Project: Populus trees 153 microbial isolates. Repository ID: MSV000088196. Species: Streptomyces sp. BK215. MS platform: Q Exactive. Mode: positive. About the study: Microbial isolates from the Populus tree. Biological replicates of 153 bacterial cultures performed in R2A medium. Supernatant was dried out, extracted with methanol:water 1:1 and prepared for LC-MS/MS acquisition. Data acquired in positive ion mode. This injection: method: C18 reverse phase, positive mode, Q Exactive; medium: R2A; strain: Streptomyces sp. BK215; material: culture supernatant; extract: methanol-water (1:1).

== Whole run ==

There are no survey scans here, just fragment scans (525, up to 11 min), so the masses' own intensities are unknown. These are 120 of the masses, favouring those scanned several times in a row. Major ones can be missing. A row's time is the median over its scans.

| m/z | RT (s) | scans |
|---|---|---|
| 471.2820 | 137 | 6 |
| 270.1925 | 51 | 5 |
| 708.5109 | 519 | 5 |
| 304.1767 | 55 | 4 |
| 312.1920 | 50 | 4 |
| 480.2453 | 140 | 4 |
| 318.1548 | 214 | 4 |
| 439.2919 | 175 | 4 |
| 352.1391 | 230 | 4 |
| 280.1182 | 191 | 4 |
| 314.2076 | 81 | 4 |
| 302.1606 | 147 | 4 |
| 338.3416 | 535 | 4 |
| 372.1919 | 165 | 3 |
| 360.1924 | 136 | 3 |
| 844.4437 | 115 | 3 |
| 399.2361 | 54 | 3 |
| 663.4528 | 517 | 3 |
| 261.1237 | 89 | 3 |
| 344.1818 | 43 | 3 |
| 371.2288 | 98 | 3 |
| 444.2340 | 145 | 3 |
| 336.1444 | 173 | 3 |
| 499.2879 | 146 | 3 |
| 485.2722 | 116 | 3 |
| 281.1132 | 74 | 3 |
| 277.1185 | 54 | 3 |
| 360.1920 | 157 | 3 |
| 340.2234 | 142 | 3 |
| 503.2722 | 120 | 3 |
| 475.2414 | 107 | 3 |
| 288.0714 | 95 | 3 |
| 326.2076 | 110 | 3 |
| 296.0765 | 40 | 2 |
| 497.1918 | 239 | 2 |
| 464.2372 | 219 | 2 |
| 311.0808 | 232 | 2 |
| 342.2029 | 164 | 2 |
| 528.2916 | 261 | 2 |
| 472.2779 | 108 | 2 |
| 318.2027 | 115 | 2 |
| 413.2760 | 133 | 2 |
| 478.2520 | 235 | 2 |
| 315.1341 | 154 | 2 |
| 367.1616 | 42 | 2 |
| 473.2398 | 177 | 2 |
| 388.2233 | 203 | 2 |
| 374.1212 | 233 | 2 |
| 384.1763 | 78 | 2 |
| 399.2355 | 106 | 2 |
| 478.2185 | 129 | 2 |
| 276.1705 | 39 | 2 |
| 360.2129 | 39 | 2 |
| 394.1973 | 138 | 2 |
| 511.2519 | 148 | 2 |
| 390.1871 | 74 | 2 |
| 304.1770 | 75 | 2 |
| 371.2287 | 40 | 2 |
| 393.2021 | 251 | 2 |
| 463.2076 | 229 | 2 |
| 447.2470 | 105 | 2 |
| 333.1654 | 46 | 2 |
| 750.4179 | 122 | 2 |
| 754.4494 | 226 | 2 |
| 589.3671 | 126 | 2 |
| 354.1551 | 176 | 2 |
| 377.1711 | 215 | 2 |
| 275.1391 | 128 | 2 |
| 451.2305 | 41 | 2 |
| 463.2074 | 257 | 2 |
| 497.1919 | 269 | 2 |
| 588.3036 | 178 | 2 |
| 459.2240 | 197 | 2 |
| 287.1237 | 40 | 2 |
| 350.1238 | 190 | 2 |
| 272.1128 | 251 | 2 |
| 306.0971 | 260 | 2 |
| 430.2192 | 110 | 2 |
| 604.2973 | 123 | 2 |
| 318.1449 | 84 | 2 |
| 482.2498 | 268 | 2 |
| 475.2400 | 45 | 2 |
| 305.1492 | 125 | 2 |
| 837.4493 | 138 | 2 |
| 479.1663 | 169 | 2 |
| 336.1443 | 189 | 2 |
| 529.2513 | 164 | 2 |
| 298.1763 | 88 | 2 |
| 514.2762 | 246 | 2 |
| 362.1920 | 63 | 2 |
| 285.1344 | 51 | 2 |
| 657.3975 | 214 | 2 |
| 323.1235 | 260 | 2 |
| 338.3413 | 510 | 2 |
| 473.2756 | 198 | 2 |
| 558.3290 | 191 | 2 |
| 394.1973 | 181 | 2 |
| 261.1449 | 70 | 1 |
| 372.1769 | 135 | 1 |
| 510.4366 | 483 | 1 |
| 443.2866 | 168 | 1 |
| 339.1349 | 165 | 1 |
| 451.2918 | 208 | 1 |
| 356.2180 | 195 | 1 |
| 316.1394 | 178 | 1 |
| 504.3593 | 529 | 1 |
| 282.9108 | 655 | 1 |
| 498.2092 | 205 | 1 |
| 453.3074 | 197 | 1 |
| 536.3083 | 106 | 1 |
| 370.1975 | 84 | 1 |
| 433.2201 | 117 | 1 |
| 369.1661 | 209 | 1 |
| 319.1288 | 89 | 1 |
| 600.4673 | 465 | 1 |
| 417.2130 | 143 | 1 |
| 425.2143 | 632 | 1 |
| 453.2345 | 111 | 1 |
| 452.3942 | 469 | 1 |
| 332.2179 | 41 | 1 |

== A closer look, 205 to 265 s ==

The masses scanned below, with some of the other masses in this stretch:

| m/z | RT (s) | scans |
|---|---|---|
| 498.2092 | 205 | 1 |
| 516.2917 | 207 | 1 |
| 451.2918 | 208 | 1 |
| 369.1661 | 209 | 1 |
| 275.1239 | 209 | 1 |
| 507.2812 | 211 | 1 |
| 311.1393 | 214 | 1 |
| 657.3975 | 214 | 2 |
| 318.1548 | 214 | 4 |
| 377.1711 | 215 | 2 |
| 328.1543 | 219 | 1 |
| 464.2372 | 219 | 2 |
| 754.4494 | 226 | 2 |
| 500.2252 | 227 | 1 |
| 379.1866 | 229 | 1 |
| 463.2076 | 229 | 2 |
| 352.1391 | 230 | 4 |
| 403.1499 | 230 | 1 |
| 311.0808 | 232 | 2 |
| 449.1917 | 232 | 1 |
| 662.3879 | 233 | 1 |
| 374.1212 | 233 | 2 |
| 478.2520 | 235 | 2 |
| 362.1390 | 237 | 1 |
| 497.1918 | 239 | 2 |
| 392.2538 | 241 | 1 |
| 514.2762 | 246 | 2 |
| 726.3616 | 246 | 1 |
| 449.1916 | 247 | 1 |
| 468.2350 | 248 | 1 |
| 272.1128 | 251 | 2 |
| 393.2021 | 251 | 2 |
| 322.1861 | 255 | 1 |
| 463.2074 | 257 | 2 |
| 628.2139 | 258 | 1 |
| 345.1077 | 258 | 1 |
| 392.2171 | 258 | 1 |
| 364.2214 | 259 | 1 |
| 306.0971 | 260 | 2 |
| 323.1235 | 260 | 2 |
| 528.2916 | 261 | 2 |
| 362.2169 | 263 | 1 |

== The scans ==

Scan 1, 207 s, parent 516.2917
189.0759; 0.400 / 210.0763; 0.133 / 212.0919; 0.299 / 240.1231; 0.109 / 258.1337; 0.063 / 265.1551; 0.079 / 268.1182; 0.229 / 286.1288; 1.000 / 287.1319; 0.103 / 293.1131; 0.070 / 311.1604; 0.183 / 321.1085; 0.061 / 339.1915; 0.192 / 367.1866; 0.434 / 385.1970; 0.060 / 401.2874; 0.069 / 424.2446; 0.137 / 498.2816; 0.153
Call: Ion C24H42N3O9+, likely [M+H]+ of C24H41N3O9; structure open. A better scan would help confirm this.
Peaks: 189.0759 = C8H13O5+; 210.0763 = C10H12NO4+; 212.0919 = C10H14NO4+; 240.1231 = C12H18NO4+; 258.1337 = C12H20NO5+; 265.1551 = C14H21N2O3+; 268.1182 = C13H18NO5+; 286.1288 = C13H20NO6+; 311.1604 = C15H23N2O5+; 339.1915 = C17H27N2O5+; 367.1866 = C18H27N2O6+; 385.1970 = C18H29N2O7+; 424.2446 = C21H34N3O6+ (C3H8O3 lost); 498.2816 = C24H40N3O8+ (H2O lost)

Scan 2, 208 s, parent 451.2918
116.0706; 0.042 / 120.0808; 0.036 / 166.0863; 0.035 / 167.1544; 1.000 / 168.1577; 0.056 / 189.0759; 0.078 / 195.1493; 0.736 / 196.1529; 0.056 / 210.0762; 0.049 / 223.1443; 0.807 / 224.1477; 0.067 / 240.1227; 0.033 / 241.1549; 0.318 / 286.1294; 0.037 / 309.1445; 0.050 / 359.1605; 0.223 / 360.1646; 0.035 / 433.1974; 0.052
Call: Best ion formula, uncertain: C23H39N4O5+.
Peaks: 116.0706 = C5H10NO2+; 167.1544 = C10H19N2+; 189.0759 = C8H13O5+; 195.1493 = C11H19N2O+; 210.0762 = C10H12NO4+; 223.1443 = C12H19N2O2+; 241.1549 = C12H21N2O3+; 309.1445 = C15H21N2O5+

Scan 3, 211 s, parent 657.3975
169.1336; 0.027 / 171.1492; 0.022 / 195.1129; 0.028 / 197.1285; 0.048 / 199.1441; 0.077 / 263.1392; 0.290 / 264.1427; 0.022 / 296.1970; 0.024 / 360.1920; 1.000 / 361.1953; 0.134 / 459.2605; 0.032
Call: Likely CC(C)C(N)C(=O)NC(C(=O)NC(C(=O)N1CCCC1C(=O)N1CCCC1C(=O)NC(Cc1ccccc1)C(=O)O)C(C)C)C(C)C or a close isomer (C34H52N6O7, [M+H]+). Class: Polypeptides.
Peaks: 197.1285 = C10H17N2O2+; 199.1441 = C10H19N2O2+; 263.1392 = C14H19N2O3+; 360.1920 = C19H26N3O4+

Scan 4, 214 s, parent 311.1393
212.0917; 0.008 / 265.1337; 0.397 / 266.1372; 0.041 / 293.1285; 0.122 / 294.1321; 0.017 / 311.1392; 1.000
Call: Ion C18H19N2O3+, likely [M+H]+ of C18H18N2O3; structure open.
Peaks: 265.1337 = C17H17N2O+ (CH2O2 lost); 293.1285 = C18H17N2O2+ (H2O lost); 311.1392 = C18H19N2O3+ precursor

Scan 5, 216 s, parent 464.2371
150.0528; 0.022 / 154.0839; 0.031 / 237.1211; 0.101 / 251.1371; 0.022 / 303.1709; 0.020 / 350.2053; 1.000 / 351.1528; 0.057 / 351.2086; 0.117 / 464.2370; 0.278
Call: Ion C21H35N3NaO7+, likely [M+Na]+ of C21H35N3O7; structure open. A better scan would help confirm this.
Peaks: 237.1211 = C10H18N2NaO3+; 350.2053 = C16H29N3NaO4+; 351.1528 = C15H24N2NaO6+; 464.2370 = C21H35N3NaO7+ precursor

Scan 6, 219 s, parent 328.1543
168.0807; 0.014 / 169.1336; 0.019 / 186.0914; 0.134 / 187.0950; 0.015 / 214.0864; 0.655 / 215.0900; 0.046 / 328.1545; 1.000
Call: Ion C19H22NO4+, likely [M+H]+ of C19H21NO4; structure open.
Peaks: 186.0914 = C12H12NO+; 214.0864 = C13H12NO2+; 328.1545 = C19H22NO4+ precursor

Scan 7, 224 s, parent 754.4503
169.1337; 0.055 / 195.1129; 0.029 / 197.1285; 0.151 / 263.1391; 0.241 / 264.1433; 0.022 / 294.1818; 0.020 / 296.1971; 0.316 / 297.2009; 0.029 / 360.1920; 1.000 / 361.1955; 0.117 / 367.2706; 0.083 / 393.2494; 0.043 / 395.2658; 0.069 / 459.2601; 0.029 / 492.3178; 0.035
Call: Ion C39H60N7O8+, likely [M+H]+ of C39H59N7O8; structure open. Class: Polypeptides.
Chance of each structure for C39H59N7O8 [M+H]+: CC(C)C(N)C(=O)N1CCCC1C(=O)NC(C(=O)NC(C(=O)N1CCCC1C(=O)N1CCCC1C(=O)NC(Cc1ccccc1)C(=O)O)C(C)C)C(C)C (in silico) (0.12); not listed (0.88)
Peaks: 169.1337 = C9H17N2O+; 197.1285 = C10H17N2O2+; 263.1391 = C14H19N2O3+; 296.1971 = C15H26N3O3+

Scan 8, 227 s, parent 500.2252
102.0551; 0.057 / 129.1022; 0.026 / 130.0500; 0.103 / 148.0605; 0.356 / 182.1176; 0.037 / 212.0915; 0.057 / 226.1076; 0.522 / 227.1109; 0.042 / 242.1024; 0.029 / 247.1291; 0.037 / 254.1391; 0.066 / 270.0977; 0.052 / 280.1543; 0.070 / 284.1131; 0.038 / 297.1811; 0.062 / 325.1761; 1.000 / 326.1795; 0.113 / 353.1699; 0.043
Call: Small ions: 148.0605 C5H10NO4+, 130.0500 C5H8NO3+, 102.0551 C4H8NO2+. No confident formula. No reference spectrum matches.

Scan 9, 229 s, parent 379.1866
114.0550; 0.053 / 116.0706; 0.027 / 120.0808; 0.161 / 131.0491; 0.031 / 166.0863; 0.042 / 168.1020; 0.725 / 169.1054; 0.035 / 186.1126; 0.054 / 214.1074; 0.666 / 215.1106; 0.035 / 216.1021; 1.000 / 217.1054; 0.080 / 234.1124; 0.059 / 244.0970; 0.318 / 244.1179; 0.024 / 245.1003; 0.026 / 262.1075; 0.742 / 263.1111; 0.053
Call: Ion C19H27N2O6+, likely [M+H]+ of C19H26N2O6; structure open. Class: Carboxylic acids and derivatives.
Peaks: 114.0550 = C5H8NO2+; 166.0863 = C9H12NO2+; 168.1020 = C9H14NO2+; 186.1126 = C9H16NO3+; 214.1074 = C10H16NO4+; 216.1021 = C13H14NO2+; 234.1124 = C13H16NO3+; 244.0970 = C14H14NO3+; 262.1075 = C14H16NO4+

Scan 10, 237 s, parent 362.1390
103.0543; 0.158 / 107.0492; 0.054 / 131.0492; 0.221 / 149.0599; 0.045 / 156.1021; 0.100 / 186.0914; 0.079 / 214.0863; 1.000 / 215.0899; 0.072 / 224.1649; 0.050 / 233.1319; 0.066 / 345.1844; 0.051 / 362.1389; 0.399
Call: Small ions: 156.1021 C8H14NO2+, 107.0492 C7H7O+, 103.0543 C8H7+. Formula candidates: C14H24N3O6S+, score 0.08. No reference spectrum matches.

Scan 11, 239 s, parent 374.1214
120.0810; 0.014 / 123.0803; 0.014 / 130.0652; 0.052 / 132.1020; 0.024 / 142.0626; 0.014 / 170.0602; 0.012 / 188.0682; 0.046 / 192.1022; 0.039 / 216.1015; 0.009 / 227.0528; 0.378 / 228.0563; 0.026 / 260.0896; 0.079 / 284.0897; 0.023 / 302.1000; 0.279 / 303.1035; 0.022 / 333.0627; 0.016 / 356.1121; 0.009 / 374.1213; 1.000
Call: Ion C17H21NNaO7+, likely [M+Na]+ of C17H21NO7; structure open. Class: Carboxylic acids and derivatives.
Peaks: 130.0652 = C9H8N+; 132.1020 = C6H14NO2+; 188.0682 = C9H11NNaO2+; 192.1022 = C11H14NO2+; 227.0528 = C8H12NaO6+; 260.0896 = C12H15NNaO4+; 284.0897 = C14H15NNaO4+ (C3H6O3 lost); 302.1000 = C14H17NNaO5+ (C3H4O2 lost); 374.1213 = C17H21NNaO7+ precursor

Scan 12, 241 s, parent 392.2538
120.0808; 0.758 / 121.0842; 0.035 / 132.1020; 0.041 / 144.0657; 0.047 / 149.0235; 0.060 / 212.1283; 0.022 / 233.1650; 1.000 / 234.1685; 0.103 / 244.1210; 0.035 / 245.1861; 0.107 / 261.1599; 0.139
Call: Tentatively Phe-Leu-Leu, CC(C)CC(NC(=O)C(CC(C)C)NC(=O)C(N)Cc1ccccc1)C(=O)O or a related isomer (C21H33N3O4, [M+H]+). Class: Polypeptides.
Chance of each structure for C21H33N3O4 [M+H]+: Phe-Leu-Leu, CC(C)CC(NC(=O)C(CC(C)C)NC(=O)C(N)Cc1ccccc1)C(=O)O (0.34); Phe-Leu-Ile, CCC(C)C(NC(=O)C(CC(C)C)NC(=O)C(N)Cc1ccccc1)C(=O)O (0.14); Phe-Ile-Leu, CCC(C)C(NC(=O)C(N)Cc1ccccc1)C(=O)NC(CC(C)C)C(=O)O (0.08); Phe-Ile-Ile, CCC(C)C(NC(=O)C(NC(=O)C(N)Cc1ccccc1)C(C)CC)C(=O)O (0.05); not listed (0.39)
Peaks: 132.1020 = C6H14NO2+; 144.0657 = C6H10NO3+; 149.0235 = C8H5O3+; 233.1650 = C14H21N2O+; 245.1861 = C12H25N2O3+; 261.1599 = C15H21N2O2+

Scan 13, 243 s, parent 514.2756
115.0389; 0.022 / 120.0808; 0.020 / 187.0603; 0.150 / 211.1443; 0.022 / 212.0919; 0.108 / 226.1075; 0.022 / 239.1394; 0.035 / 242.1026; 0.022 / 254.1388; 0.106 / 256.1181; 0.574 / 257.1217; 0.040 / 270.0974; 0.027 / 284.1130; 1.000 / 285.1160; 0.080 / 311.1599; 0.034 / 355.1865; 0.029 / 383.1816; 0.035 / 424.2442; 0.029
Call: Formula candidates: C24H40N3O9+, score 0.15. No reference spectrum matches.

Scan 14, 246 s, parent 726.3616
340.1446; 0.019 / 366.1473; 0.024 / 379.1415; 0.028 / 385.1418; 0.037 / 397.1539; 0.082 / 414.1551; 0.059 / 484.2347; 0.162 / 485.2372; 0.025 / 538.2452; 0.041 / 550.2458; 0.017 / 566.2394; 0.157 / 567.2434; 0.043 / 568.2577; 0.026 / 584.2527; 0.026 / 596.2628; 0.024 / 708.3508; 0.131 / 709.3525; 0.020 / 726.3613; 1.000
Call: Mass differences fit H2O to 708.3508. No confident formula. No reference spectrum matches.

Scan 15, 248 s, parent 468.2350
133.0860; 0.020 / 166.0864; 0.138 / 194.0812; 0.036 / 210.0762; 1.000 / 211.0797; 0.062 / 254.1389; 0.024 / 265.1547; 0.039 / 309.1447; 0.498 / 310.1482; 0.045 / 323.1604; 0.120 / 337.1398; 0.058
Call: Best ion formula, uncertain: C22H34N3O8+. A better scan would help confirm this.
Peaks: 166.0864 = C9H12NO2+; 210.0762 = C10H12NO4+; 309.1447 = C15H21N2O5+; 323.1604 = C16H23N2O5+; 337.1398 = C16H21N2O6+

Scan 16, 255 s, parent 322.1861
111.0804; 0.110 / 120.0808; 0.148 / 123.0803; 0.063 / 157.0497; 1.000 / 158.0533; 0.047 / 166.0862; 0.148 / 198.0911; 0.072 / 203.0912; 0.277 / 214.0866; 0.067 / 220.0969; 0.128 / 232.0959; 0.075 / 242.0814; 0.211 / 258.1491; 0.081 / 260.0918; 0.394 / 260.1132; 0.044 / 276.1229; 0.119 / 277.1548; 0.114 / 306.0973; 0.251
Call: Ion C14H28NO7+, likely [M+NH4]+ of C14H24O7; structure open.
Peaks: 111.0804 = C7H11O+; 123.0803 = C8H11O+; 157.0497 = C7H9O4+; 166.0862 = C9H12NO2+; 203.0912 = C9H15O5+; 220.0969 = C12H14NO3+; 260.1132 = C11H18NO6+

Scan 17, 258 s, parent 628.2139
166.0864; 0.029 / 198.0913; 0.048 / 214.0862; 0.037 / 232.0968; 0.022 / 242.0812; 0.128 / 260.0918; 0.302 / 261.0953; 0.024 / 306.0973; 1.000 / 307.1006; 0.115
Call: Best ion formula, uncertain: C30H34N3O12+. This ion alone may not settle the call.
Peaks: 198.0913 = C13H12NO+; 242.0812 = C14H12NO3+; 260.0918 = C14H14NO4+; 306.0973 = C15H16NO6+

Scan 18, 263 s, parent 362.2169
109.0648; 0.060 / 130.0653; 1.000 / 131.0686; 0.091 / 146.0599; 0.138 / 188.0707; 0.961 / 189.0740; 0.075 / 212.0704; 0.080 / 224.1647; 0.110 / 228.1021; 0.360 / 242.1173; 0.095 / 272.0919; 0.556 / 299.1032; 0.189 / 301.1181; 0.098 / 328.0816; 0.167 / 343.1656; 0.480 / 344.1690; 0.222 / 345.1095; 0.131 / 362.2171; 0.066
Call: Ion C17H32NO7+, likely [M+H]+ of C17H31NO7; structure open. A better scan would help confirm this.
Peaks: 109.0648 = C7H9O+; 130.0653 = C9H8N+; 146.0599 = C9H8NO+; 188.0707 = C11H10NO2+; 224.1647 = C13H22NO2+; 362.2171 = C17H32NO7+ precursor

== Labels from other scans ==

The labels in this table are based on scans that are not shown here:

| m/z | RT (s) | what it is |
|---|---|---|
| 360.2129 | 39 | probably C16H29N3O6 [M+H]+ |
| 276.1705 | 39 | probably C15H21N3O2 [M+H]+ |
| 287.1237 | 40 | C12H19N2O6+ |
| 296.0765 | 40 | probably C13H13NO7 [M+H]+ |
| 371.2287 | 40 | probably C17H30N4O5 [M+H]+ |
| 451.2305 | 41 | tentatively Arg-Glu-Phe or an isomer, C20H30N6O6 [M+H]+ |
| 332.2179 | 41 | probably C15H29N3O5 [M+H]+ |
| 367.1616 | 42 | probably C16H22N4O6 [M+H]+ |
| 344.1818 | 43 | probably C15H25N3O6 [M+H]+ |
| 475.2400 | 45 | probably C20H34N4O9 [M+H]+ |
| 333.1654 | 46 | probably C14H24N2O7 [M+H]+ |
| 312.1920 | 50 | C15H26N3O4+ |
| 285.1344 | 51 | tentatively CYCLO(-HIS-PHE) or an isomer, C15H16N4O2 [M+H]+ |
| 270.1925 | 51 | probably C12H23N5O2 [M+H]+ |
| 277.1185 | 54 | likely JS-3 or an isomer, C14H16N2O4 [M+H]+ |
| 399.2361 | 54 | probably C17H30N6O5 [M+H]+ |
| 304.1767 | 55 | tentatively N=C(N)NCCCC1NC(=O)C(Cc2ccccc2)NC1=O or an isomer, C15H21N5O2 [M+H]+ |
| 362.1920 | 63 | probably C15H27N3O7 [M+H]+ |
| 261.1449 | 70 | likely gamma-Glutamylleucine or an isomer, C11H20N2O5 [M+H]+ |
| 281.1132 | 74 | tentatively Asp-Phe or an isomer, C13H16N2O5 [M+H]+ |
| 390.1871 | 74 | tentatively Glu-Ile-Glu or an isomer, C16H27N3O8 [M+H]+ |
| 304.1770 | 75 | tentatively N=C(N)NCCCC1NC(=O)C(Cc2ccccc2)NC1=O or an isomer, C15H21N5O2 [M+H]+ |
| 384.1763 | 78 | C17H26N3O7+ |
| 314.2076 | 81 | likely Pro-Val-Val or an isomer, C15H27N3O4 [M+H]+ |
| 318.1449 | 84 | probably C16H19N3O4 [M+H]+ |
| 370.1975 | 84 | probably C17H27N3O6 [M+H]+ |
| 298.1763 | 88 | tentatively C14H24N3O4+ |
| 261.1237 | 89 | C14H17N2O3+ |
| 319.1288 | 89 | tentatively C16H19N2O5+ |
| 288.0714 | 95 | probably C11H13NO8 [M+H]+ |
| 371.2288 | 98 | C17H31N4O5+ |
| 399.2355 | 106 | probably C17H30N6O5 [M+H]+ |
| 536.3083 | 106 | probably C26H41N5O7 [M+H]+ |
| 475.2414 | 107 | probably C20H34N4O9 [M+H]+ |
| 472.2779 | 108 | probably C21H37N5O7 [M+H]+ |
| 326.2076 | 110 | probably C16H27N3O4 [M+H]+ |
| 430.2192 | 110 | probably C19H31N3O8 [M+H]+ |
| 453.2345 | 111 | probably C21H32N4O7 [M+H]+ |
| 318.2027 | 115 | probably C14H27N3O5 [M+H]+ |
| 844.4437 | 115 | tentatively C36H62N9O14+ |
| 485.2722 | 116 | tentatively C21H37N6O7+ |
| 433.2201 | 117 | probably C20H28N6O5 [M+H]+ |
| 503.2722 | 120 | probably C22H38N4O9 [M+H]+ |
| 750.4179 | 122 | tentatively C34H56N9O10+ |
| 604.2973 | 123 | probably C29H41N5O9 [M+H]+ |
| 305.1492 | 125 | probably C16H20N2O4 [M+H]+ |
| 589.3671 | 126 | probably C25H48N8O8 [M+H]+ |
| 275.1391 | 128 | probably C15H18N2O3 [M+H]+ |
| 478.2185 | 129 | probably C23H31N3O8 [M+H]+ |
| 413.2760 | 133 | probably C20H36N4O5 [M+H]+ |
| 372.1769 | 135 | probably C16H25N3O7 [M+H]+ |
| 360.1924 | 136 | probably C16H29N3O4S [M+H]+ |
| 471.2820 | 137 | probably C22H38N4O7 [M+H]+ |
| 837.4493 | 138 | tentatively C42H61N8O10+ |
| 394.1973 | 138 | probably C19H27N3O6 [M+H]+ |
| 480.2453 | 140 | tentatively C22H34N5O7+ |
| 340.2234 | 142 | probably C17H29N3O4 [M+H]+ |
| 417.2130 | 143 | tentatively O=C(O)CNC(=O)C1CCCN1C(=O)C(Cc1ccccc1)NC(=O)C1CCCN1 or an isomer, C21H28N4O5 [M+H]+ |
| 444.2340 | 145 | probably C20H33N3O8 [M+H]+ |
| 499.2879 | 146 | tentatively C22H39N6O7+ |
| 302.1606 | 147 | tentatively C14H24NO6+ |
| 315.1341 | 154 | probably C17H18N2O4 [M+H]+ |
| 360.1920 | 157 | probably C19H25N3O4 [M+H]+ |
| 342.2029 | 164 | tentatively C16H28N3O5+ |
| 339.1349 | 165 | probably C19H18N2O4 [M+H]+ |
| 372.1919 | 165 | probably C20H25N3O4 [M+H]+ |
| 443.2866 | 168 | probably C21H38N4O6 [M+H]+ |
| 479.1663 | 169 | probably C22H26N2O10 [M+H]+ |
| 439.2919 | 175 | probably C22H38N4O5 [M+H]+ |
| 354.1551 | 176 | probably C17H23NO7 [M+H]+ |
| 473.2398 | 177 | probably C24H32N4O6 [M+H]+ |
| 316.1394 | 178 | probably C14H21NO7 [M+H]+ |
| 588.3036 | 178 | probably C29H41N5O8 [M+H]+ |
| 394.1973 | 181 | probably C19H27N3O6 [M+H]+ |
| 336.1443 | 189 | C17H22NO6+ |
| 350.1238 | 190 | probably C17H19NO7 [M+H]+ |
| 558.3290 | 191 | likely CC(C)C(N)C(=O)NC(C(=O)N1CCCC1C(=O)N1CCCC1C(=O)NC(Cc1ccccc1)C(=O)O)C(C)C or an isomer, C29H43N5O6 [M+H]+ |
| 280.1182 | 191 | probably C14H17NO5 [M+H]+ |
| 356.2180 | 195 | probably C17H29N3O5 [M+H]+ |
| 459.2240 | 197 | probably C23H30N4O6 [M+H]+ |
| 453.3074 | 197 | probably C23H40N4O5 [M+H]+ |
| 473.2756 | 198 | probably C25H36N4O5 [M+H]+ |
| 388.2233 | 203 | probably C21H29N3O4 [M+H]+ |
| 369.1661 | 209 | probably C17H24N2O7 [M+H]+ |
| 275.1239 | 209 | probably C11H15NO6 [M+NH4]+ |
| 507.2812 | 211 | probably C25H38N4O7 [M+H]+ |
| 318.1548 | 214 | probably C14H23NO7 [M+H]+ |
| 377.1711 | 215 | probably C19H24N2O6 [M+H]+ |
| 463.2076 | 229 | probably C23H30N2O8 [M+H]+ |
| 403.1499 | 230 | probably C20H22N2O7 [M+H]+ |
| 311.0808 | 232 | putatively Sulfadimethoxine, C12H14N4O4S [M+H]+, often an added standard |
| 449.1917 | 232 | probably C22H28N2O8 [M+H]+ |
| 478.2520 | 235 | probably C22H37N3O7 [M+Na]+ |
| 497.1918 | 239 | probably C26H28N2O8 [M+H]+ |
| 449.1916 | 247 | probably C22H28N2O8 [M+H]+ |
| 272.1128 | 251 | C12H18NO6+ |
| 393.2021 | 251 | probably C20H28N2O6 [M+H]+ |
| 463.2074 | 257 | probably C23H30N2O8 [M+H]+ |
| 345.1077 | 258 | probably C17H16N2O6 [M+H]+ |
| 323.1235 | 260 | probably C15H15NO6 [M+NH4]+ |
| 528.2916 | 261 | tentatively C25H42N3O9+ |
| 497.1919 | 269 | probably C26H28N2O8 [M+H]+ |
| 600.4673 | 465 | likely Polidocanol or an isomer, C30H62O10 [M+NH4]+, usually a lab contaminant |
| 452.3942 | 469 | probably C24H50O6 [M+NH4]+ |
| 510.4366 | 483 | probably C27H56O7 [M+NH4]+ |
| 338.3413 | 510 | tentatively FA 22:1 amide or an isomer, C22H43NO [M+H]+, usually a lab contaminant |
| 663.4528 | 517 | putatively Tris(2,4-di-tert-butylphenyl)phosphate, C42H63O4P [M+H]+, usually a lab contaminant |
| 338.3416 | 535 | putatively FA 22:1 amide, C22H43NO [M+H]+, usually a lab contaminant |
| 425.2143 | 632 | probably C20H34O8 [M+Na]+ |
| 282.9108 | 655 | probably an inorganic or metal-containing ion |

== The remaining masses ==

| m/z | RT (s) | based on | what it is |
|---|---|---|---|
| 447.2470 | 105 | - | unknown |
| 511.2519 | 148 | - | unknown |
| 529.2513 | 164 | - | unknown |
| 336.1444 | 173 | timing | probably [M+H-H2O]+ of the molecule that gives 354.1551 (C17H23NO7) |
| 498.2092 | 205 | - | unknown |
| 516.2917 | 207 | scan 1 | probably C24H41N3O9 [M+H]+ |
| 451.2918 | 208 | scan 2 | tentatively C23H39N4O5+ |
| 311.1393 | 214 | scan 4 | probably C18H18N2O3 [M+H]+ |
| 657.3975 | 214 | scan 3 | likely CC(C)C(N)C(=O)NC(C(=O)NC(C(=O)N1CCCC1C(=O)N1CCCC1C(=O)NC(Cc1ccccc1)C(=O)O)C(C)C)C(C)C or an isomer, C34H52N6O7 [M+H]+ |
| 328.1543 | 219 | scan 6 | probably C19H21NO4 [M+H]+ |
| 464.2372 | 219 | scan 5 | probably C21H35N3O7 [M+Na]+ |
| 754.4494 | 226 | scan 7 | probably C39H59N7O8 [M+H]+ |
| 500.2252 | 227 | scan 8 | unknown |
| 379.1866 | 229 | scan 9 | probably C19H26N2O6 [M+H]+ |
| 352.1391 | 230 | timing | probably [M+H]+ of the molecule that gives 374.1212 (C17H21NO7) |
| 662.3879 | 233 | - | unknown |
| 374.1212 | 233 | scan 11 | probably C17H21NO7 [M+Na]+ |
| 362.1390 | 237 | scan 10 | unknown |
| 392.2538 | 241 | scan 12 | tentatively Phe-Leu-Leu or an isomer, C21H33N3O4 [M+H]+ |
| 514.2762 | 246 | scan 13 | unknown |
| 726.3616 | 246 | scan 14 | unknown |
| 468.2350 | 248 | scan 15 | tentatively C22H34N3O8+ |
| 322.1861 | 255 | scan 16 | probably C14H24O7 [M+NH4]+ |
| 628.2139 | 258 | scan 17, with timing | probably [2M+NH4]+ of the molecule that gives 323.1235 (C15H15NO6) |
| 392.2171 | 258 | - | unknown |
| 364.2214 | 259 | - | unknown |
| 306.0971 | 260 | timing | probably [M+H]+ of the molecule that gives 323.1235 (C15H15NO6) |
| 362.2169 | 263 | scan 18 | probably C17H31NO7 [M+H]+ |
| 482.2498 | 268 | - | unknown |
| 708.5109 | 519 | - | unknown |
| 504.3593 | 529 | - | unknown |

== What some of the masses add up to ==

- At 176 s, 2 masses probably come from one molecule, C17H23NO7: 354.1551 [M+H]+ and 336.1444 [M+H-H2O]+.
- At 233 s, 2 masses probably come from one molecule, C17H21NO7: 374.1212 [M+Na]+ and 352.1391 [M+H]+.
- At 260 s, 3 masses probably come from one molecule, C15H15NO6: 323.1235 [M+NH4]+, 306.0971 [M+H]+ and 628.2139 [2M+NH4]+.